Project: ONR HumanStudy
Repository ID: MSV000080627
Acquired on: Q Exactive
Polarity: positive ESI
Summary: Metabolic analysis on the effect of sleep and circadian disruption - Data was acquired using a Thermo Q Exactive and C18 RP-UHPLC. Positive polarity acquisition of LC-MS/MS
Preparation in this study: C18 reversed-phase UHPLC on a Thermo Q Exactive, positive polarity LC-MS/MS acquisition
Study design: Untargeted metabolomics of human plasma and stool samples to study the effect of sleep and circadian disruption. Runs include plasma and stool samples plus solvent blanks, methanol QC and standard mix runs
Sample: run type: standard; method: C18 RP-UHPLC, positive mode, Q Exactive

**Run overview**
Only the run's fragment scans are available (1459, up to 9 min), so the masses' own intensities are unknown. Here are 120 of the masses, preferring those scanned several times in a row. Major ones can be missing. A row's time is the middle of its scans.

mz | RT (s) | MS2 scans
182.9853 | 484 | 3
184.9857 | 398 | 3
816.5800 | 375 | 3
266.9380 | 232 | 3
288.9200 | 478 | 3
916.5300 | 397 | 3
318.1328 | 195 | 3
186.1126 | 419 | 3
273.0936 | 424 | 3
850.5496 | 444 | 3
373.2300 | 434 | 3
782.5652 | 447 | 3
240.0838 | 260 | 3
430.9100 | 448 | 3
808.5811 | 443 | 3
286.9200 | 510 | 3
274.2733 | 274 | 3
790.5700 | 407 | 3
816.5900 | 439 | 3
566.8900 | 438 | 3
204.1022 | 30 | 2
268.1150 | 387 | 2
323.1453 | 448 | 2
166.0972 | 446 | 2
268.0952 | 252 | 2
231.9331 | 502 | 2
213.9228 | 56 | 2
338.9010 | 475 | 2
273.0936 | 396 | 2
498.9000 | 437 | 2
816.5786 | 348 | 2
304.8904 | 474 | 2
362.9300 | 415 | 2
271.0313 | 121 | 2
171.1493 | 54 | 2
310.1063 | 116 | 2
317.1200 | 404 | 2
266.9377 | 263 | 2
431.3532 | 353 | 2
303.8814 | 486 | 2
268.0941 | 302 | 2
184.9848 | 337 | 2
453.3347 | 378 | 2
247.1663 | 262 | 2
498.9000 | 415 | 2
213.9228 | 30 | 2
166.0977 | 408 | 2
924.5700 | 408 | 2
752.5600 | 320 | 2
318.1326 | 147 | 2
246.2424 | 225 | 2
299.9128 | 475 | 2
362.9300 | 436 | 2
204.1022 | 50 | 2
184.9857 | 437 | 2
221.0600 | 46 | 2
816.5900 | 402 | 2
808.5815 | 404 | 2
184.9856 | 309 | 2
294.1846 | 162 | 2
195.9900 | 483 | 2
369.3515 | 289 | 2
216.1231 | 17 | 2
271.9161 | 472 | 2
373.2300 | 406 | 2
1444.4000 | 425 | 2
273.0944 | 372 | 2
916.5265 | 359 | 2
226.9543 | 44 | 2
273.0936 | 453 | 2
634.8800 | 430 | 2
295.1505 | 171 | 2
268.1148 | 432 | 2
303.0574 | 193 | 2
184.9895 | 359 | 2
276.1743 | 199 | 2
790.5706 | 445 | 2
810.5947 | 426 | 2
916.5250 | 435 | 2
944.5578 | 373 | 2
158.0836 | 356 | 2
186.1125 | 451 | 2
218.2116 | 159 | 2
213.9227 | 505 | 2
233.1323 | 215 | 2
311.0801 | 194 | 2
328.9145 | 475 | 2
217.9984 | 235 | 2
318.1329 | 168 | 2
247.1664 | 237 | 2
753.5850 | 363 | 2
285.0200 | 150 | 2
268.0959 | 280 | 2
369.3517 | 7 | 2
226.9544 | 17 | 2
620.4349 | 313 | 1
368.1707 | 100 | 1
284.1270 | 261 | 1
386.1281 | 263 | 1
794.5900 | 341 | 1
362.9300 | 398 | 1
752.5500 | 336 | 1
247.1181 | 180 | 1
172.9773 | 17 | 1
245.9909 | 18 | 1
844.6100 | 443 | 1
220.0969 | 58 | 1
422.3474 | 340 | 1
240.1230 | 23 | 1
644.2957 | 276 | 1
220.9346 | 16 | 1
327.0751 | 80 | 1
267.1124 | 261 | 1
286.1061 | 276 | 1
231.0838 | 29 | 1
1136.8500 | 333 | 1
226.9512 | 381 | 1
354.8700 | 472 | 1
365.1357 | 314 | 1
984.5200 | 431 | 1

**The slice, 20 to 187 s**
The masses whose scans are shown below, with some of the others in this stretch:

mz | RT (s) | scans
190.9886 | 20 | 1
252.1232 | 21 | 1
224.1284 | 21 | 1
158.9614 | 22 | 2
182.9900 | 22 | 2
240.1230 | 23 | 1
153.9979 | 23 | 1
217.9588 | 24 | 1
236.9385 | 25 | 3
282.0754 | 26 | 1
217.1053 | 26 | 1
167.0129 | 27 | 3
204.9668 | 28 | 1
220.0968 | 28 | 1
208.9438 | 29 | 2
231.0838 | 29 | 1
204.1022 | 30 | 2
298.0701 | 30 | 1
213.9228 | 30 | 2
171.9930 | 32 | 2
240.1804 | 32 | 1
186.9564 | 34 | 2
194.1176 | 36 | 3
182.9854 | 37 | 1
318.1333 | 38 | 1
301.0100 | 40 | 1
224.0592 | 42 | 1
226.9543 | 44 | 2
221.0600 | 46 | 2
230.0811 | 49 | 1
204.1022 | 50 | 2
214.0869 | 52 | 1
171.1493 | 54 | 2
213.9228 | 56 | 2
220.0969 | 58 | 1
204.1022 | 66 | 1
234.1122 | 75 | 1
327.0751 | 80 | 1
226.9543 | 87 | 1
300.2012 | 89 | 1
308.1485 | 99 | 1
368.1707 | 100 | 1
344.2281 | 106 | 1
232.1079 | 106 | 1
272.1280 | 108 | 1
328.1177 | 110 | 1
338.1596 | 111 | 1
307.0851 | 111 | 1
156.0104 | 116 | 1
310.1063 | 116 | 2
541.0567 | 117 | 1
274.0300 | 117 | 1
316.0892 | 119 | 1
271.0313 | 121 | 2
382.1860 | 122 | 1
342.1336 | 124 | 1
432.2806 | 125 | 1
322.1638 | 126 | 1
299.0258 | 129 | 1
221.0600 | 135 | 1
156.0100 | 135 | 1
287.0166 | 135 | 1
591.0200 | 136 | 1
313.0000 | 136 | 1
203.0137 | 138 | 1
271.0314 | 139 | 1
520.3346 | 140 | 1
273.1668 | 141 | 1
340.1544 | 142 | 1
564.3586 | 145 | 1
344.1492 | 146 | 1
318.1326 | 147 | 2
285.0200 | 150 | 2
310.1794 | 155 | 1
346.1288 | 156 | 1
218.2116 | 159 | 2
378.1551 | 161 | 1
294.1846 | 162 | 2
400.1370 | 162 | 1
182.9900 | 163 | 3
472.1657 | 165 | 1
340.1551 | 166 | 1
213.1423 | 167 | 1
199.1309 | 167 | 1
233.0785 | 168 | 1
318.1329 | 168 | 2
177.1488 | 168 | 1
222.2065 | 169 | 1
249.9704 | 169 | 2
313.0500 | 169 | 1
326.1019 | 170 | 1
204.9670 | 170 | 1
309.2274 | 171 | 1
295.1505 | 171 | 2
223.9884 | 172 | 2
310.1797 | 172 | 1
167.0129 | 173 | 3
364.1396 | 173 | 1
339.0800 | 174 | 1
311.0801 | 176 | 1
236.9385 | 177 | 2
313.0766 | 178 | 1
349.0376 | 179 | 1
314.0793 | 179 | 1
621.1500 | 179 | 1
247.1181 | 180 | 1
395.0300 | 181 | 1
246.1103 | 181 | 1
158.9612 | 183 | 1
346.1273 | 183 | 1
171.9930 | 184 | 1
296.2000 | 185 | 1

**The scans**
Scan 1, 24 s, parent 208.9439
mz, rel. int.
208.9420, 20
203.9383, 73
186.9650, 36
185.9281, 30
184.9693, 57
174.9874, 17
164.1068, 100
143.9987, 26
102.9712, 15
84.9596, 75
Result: Reads as inorganic or metal-containing ion. (p = 0.80)

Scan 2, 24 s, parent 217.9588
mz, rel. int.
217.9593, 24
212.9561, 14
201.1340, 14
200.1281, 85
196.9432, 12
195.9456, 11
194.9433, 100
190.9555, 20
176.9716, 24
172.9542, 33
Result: Reads as inorganic or metal-containing ion. (p = 0.80)

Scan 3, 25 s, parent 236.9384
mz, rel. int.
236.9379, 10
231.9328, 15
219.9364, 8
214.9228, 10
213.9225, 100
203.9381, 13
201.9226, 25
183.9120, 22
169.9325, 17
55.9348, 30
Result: Reads as inorganic or metal-containing ion. (p = 0.80)

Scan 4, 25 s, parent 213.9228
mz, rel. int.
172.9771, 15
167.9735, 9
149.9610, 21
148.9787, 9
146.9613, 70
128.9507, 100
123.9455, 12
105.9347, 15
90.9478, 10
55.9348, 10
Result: Reads as inorganic or metal-containing ion. (p = 0.80)

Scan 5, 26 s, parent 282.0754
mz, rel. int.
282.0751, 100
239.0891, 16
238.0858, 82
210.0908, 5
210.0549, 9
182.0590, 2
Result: C16H12NO4+; most likely C16H11NO4 as [M+H]+. No structure assigned. (p = 0.82).
Annotated peaks: 210.0549 C13H8NO2+ (loss of C3H4O2); 210.0908 C14H12NO+ (loss of C2O3); 238.0858 C15H12NO2+ (loss of CO2); 282.0751 C16H12NO4+ (precursor)

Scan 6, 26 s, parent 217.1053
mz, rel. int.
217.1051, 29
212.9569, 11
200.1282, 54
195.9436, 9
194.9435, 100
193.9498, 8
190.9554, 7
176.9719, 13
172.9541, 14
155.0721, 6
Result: Reads as inorganic or metal-containing ion. A better scan would help confirm this. (p = 0.78)

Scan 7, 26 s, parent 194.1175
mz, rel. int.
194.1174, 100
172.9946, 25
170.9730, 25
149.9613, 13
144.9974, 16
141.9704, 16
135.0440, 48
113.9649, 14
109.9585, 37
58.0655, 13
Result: C11H16NO2+; most likely C11H15NO2 as [M+H]+. No structure assigned. Some main peaks are unassigned, so the spectrum may be mixed.

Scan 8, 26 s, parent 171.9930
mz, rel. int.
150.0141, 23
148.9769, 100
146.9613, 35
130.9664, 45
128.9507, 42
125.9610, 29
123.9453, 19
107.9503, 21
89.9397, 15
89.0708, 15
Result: Reads as inorganic or metal-containing ion. (p = 0.80)

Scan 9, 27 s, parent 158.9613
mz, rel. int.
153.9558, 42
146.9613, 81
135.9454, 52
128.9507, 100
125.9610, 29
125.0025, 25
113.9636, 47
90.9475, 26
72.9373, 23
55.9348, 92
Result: Reads as salt cluster ion. (p = 0.80)

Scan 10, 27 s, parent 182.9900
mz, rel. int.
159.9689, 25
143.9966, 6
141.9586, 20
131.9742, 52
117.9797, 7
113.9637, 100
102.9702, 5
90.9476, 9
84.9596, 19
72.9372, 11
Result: Reads as inorganic or metal-containing ion. (p = 0.80)

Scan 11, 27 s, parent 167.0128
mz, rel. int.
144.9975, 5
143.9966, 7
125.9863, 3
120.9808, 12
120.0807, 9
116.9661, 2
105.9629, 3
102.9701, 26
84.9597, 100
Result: Reads as inorganic or metal-containing ion. (p = 0.80)

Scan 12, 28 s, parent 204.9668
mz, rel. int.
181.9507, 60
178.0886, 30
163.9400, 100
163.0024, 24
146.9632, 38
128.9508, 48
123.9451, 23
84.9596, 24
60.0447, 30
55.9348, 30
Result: Reads as inorganic or metal-containing ion. (p = 0.80)

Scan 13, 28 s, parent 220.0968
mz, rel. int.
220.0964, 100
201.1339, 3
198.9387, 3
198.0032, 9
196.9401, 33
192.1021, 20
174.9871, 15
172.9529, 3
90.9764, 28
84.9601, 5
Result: Tentative composition C12H14NO3+. This ion alone may not settle the call.

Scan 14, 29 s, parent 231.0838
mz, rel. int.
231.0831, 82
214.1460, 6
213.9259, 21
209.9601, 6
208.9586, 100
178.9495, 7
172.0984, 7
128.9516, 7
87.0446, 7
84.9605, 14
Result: Reads as inorganic or metal-containing ion. A better scan would help confirm this. (p = 0.78)

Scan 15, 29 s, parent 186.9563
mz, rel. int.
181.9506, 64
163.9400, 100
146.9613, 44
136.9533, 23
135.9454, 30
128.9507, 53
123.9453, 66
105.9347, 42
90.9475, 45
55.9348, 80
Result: Reads as inorganic or metal-containing ion. (p = 0.80)

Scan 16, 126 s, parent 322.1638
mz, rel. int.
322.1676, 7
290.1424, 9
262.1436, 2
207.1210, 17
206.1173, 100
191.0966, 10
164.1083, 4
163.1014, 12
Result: Tentative composition C17H24NO5+. (p = 0.68).
Annotated peaks: 206.1173 C12H16NO2+; 322.1676 C17H24NO5+ (precursor)

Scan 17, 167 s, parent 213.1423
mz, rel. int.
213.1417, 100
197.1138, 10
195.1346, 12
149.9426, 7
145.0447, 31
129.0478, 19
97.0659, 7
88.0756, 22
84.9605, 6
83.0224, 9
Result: Not annotated.

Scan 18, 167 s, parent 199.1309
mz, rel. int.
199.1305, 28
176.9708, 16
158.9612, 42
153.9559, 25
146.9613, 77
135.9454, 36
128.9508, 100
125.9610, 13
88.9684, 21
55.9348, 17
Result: Tentative composition C9H20NaO3+. This ion alone may not settle the call. Some main peaks are unassigned, so the spectrum may be mixed.

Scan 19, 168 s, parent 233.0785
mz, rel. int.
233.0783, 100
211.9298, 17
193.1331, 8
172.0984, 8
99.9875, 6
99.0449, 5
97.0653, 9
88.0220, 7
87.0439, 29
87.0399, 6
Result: The ion is C11H14NaO4+. This ion alone may not settle the call.

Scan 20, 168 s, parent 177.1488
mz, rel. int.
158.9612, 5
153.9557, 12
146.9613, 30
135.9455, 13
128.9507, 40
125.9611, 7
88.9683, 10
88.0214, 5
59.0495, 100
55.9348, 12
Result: Tentative composition C9H21O3+. Some main peaks are unassigned, so the spectrum may be mixed.

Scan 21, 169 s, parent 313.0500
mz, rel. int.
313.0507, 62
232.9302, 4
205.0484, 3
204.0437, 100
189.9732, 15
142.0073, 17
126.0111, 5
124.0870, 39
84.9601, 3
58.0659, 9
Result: Tentatively Cc1cc(C)nc(NS(=O)(=O)c2ccc(N)c(Cl)c2)n1 (C12H13ClN4O2S, [M+H]+). (p = 0.53). Likely class: Benzene and substituted derivatives.
Annotated peaks: 58.0659 C3H8N+; 124.0870 C6H10N3+; 189.9732 C6H5ClNO2S+; 313.0507 C12H14ClN4O2S+ (precursor)
Structure candidates for C12H13ClN4O2S [M+H]+, most likely first: Cc1cc(C)nc(NS(=O)(=O)c2ccc(N)c(Cl)c2)n1, p=0.53; Cc1cc(C)nc(NS(=O)(=O)c2ccc(N)cc2Cl)n1, p=0.16; Cc1cc(C)nc(NS(=O)(=O)c2ccc(NCl)cc2)n1, p=0.04; other, p=0.27

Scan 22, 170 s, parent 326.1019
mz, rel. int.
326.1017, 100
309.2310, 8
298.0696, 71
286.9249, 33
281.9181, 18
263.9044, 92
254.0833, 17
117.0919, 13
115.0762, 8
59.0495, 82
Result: Losses from the precursor: C2H4 to 298.0696.

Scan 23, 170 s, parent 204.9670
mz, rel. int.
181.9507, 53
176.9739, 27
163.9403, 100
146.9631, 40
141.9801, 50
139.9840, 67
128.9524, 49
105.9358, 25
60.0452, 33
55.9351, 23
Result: Reads as inorganic or metal-containing ion. (p = 0.80)

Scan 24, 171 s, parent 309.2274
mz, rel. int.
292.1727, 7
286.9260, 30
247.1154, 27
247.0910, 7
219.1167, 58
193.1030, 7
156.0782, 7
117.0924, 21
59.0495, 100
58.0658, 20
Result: The ion is C15H33O6+. A better scan would help confirm this. Some main peaks are unassigned, so the spectrum may be mixed.

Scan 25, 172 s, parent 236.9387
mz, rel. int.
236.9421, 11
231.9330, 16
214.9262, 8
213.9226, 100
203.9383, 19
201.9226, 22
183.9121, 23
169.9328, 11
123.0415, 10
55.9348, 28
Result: Reads as inorganic or metal-containing ion. (p = 0.80)

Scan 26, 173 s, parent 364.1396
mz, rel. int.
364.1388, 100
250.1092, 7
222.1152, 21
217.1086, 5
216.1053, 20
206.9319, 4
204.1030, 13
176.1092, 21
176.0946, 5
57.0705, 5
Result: Tentative composition C18H22NO7+. A better scan would help confirm this.

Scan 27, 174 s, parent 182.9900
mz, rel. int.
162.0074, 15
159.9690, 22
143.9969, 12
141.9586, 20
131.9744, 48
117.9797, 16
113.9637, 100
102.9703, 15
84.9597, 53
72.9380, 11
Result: Reads as inorganic or metal-containing ion. (p = 0.80)

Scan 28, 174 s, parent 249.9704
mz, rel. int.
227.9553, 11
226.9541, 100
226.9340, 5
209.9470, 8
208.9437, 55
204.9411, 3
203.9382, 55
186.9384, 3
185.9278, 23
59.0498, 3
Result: Reads as inorganic or metal-containing ion. (p = 0.80)

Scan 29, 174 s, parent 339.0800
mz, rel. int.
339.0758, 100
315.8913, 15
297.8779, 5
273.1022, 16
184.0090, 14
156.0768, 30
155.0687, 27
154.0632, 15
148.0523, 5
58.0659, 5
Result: Unknown.

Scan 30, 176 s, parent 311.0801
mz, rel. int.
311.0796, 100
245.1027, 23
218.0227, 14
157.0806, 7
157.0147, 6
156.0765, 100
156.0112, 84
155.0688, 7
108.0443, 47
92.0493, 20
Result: [M+H]+ of Sulfadimethoxine (C12H14N4O4S); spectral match. n1c(OC)cc(NS(=O)(=O)c2ccc(N)cc2)nc1OC The spectrum does not separate it from Sulfadoxine (COc1ncnc(NS(=O)(=O)c2ccc(N)cc2)c1OC).
Annotated peaks: 92.0493 C6H6N+; 108.0443 C6H6NO+; 156.0112 C6H6NO2S+; 156.0765 C6H10N3O2+; 218.0227 C6H8N3O4S+ (loss of C6H7N); 245.1027 C12H13N4O2+ (loss of H2O2S); 311.0796 C12H15N4O4S+ (precursor)

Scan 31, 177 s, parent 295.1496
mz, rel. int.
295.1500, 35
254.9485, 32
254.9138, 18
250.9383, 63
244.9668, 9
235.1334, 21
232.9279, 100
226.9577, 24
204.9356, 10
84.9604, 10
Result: Reads as inorganic or metal-containing ion. (p = 0.80)

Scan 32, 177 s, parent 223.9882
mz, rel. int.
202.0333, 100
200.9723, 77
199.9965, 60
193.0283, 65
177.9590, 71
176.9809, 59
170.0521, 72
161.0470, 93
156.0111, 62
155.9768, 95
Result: Reads as inorganic or metal-containing ion. A better scan would help confirm this. (p = 0.78)

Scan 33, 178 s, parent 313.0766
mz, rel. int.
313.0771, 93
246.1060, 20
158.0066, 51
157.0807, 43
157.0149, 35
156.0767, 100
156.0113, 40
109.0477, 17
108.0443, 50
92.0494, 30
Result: Unknown.

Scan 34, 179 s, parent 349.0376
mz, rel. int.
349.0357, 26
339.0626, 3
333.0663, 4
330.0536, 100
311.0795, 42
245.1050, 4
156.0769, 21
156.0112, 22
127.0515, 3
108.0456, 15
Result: Elutes with scan 30, and together they fit one molecule, C12H14N4O4S, as [M+H]+ there and [M+K]+ here. The ion is then C12H14KN4O4S+.

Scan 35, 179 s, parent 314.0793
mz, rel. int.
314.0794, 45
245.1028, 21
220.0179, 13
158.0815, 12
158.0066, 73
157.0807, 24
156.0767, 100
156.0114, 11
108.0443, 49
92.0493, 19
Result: Candidate ion formulas, none certain: C12H16N3O5S+ 0.45.

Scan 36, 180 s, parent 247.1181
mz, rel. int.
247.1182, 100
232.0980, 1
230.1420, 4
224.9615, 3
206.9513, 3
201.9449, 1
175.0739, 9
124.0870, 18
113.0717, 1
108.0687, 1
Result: Candidate ion formulas, none certain: C12H15N4O2+ 0.15.

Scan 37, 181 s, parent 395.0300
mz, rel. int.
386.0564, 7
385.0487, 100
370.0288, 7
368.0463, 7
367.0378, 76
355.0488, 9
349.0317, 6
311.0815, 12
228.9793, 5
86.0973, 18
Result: Losses from the precursor: CO to 367.0378.

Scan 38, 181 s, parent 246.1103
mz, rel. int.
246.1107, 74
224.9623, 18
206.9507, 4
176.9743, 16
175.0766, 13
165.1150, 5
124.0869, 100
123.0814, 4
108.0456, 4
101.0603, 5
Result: Candidate ion formulas, none certain: C14H16NO3+ 0.58. If right, neutral C14H15NO3, [M+H]+. If C14H16NO3+: assigned product ions: 175.0766 C11H11O2+, 101.0603 C5H9O2+.

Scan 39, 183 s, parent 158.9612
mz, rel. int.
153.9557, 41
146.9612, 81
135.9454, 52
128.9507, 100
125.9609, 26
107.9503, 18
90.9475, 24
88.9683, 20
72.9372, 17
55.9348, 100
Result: Reads as inorganic or metal-containing ion. (p = 0.80)

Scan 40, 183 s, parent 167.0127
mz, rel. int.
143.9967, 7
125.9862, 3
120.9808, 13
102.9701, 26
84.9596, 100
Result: Reads as inorganic or metal-containing ion. (p = 0.80)

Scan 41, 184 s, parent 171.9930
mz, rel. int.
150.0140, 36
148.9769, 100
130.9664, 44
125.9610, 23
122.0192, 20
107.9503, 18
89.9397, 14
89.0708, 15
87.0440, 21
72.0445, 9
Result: Reads as inorganic or metal-containing ion. (p = 0.80)

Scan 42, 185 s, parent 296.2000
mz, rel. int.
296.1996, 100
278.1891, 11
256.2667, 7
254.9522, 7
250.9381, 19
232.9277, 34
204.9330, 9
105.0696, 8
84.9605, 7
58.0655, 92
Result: Losses from the precursor: H2O to 278.1891.

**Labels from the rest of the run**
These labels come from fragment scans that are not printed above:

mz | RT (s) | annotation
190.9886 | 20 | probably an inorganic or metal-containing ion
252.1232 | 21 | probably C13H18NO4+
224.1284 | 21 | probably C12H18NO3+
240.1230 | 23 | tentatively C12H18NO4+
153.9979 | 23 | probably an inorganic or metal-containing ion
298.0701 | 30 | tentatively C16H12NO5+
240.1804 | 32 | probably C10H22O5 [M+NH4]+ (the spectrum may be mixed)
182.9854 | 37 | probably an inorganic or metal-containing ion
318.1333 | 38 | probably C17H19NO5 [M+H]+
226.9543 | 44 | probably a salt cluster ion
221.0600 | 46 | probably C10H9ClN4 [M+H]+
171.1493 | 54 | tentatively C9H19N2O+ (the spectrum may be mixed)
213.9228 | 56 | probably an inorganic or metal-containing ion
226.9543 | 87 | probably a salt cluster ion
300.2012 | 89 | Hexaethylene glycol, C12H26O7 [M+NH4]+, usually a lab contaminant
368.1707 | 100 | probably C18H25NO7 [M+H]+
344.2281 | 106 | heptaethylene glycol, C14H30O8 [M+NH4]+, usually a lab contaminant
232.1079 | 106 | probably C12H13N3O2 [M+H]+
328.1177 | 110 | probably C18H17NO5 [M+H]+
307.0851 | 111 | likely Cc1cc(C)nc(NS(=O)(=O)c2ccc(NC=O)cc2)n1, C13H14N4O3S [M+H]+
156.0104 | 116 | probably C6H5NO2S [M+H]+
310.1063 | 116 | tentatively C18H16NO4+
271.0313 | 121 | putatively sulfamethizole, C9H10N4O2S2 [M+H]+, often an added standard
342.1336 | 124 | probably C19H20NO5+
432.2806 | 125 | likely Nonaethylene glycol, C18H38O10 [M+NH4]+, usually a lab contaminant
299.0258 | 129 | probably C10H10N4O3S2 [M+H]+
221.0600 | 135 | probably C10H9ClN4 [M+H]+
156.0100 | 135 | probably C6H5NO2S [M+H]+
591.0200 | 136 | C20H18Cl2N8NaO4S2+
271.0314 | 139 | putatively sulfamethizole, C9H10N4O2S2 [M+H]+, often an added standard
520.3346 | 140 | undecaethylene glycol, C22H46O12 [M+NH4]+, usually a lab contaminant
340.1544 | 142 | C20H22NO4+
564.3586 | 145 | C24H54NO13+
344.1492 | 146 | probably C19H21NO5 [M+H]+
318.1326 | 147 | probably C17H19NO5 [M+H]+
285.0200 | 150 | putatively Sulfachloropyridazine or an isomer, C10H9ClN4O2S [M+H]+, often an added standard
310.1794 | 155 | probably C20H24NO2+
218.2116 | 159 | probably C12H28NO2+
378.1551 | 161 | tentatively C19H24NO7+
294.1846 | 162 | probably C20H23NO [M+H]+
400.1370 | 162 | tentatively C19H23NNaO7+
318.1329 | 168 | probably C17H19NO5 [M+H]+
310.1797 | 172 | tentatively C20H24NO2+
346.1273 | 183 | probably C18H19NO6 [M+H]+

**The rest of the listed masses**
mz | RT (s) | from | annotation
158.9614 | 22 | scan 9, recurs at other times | probably a salt cluster ion (perhaps background, or a peak's tail)
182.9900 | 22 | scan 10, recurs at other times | probably an inorganic or metal-containing ion (perhaps background, or a peak's tail)
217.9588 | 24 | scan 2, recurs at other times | probably an inorganic or metal-containing ion (perhaps background, or a peak's tail)
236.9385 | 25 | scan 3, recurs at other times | probably an inorganic or metal-containing ion (perhaps background, or a peak's tail)
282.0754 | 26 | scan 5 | probably C16H11NO4 [M+H]+
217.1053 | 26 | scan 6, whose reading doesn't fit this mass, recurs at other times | unlabelled (perhaps background, or a peak's tail)
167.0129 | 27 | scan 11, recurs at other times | probably an inorganic or metal-containing ion (perhaps background, or a peak's tail)
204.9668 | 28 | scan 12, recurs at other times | probably an inorganic or metal-containing ion (perhaps background, or a peak's tail)
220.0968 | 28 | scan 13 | tentatively C12H14NO3+
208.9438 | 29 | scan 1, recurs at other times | probably an inorganic or metal-containing ion (perhaps background, or a peak's tail)
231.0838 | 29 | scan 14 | probably an inorganic or metal-containing ion
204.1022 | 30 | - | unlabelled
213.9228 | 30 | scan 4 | probably an inorganic or metal-containing ion
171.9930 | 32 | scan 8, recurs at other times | probably an inorganic or metal-containing ion (perhaps background, or a peak's tail)
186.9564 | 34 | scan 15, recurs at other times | probably an inorganic or metal-containing ion (perhaps background, or a peak's tail)
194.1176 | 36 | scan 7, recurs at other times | probably C11H15NO2 [M+H]+ (the spectrum may be mixed) (perhaps background, or a peak's tail)
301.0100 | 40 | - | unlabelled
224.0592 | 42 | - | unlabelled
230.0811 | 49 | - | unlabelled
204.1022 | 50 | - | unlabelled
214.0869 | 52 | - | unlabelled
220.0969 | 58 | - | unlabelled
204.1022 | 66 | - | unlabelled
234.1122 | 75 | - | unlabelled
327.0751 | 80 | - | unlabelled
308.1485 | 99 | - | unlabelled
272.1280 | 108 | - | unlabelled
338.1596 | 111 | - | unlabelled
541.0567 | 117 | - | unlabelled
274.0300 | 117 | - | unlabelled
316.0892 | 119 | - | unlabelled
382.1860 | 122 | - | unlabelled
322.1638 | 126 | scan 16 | tentatively C17H24NO5+
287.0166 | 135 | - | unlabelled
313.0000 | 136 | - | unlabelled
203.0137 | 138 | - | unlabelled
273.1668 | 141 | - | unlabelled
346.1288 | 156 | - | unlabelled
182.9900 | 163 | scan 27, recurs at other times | probably an inorganic or metal-containing ion (perhaps background, or a peak's tail)
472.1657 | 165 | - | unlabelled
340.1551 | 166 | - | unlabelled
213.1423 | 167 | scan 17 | unlabelled
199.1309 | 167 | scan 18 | tentatively C9H20NaO3+ (the spectrum may be mixed)
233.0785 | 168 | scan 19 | probably C11H14NaO4+
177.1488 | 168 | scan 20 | tentatively C9H21O3+ (the spectrum may be mixed)
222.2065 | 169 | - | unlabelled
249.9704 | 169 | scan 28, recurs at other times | probably an inorganic or metal-containing ion (perhaps background, or a peak's tail)
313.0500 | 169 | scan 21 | tentatively Cc1cc(C)nc(NS(=O)(=O)c2ccc(N)c(Cl)c2)n1, C12H13ClN4O2S [M+H]+, often an added standard
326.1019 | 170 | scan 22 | unlabelled
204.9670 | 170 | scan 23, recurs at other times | probably an inorganic or metal-containing ion (perhaps background, or a peak's tail)
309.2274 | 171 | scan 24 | probably C15H33O6+ (the spectrum may be mixed)
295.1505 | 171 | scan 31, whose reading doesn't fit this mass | unlabelled
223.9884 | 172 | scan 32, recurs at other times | probably an inorganic or metal-containing ion (perhaps background, or a peak's tail)
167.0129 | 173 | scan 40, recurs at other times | probably an inorganic or metal-containing ion (perhaps background, or a peak's tail)
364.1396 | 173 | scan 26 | tentatively C18H22NO7+
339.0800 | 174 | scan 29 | unlabelled
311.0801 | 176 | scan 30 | putatively Sulfadimethoxine or an isomer, C12H14N4O4S [M+H]+, often an added standard
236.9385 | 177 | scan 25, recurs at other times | probably an inorganic or metal-containing ion (perhaps background, or a peak's tail)
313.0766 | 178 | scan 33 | unlabelled
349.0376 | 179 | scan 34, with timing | probably [M+K]+ of the molecule that gives 311.0801 (putatively Sulfadimethoxine or an isomer), often an added standard
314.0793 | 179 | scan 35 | unlabelled
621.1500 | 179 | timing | probably [2M+H]+ of the molecule that gives 311.0801 (putatively Sulfadimethoxine or an isomer), often an added standard
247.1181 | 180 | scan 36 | unlabelled
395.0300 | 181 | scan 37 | unlabelled
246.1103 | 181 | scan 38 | unlabelled
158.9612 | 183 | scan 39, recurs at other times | probably an inorganic or metal-containing ion (perhaps background, or a peak's tail)
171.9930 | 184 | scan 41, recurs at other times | probably an inorganic or metal-containing ion (perhaps background, or a peak's tail)
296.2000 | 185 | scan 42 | unlabelled

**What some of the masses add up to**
- At 176 s, 3 masses probably come from one molecule, putatively Sulfadimethoxine or an isomer (C12H14N4O4S), often an added standard: 311.0801 [M+H]+, 349.0376 [M+K]+ and 621.1500 [2M+H]+.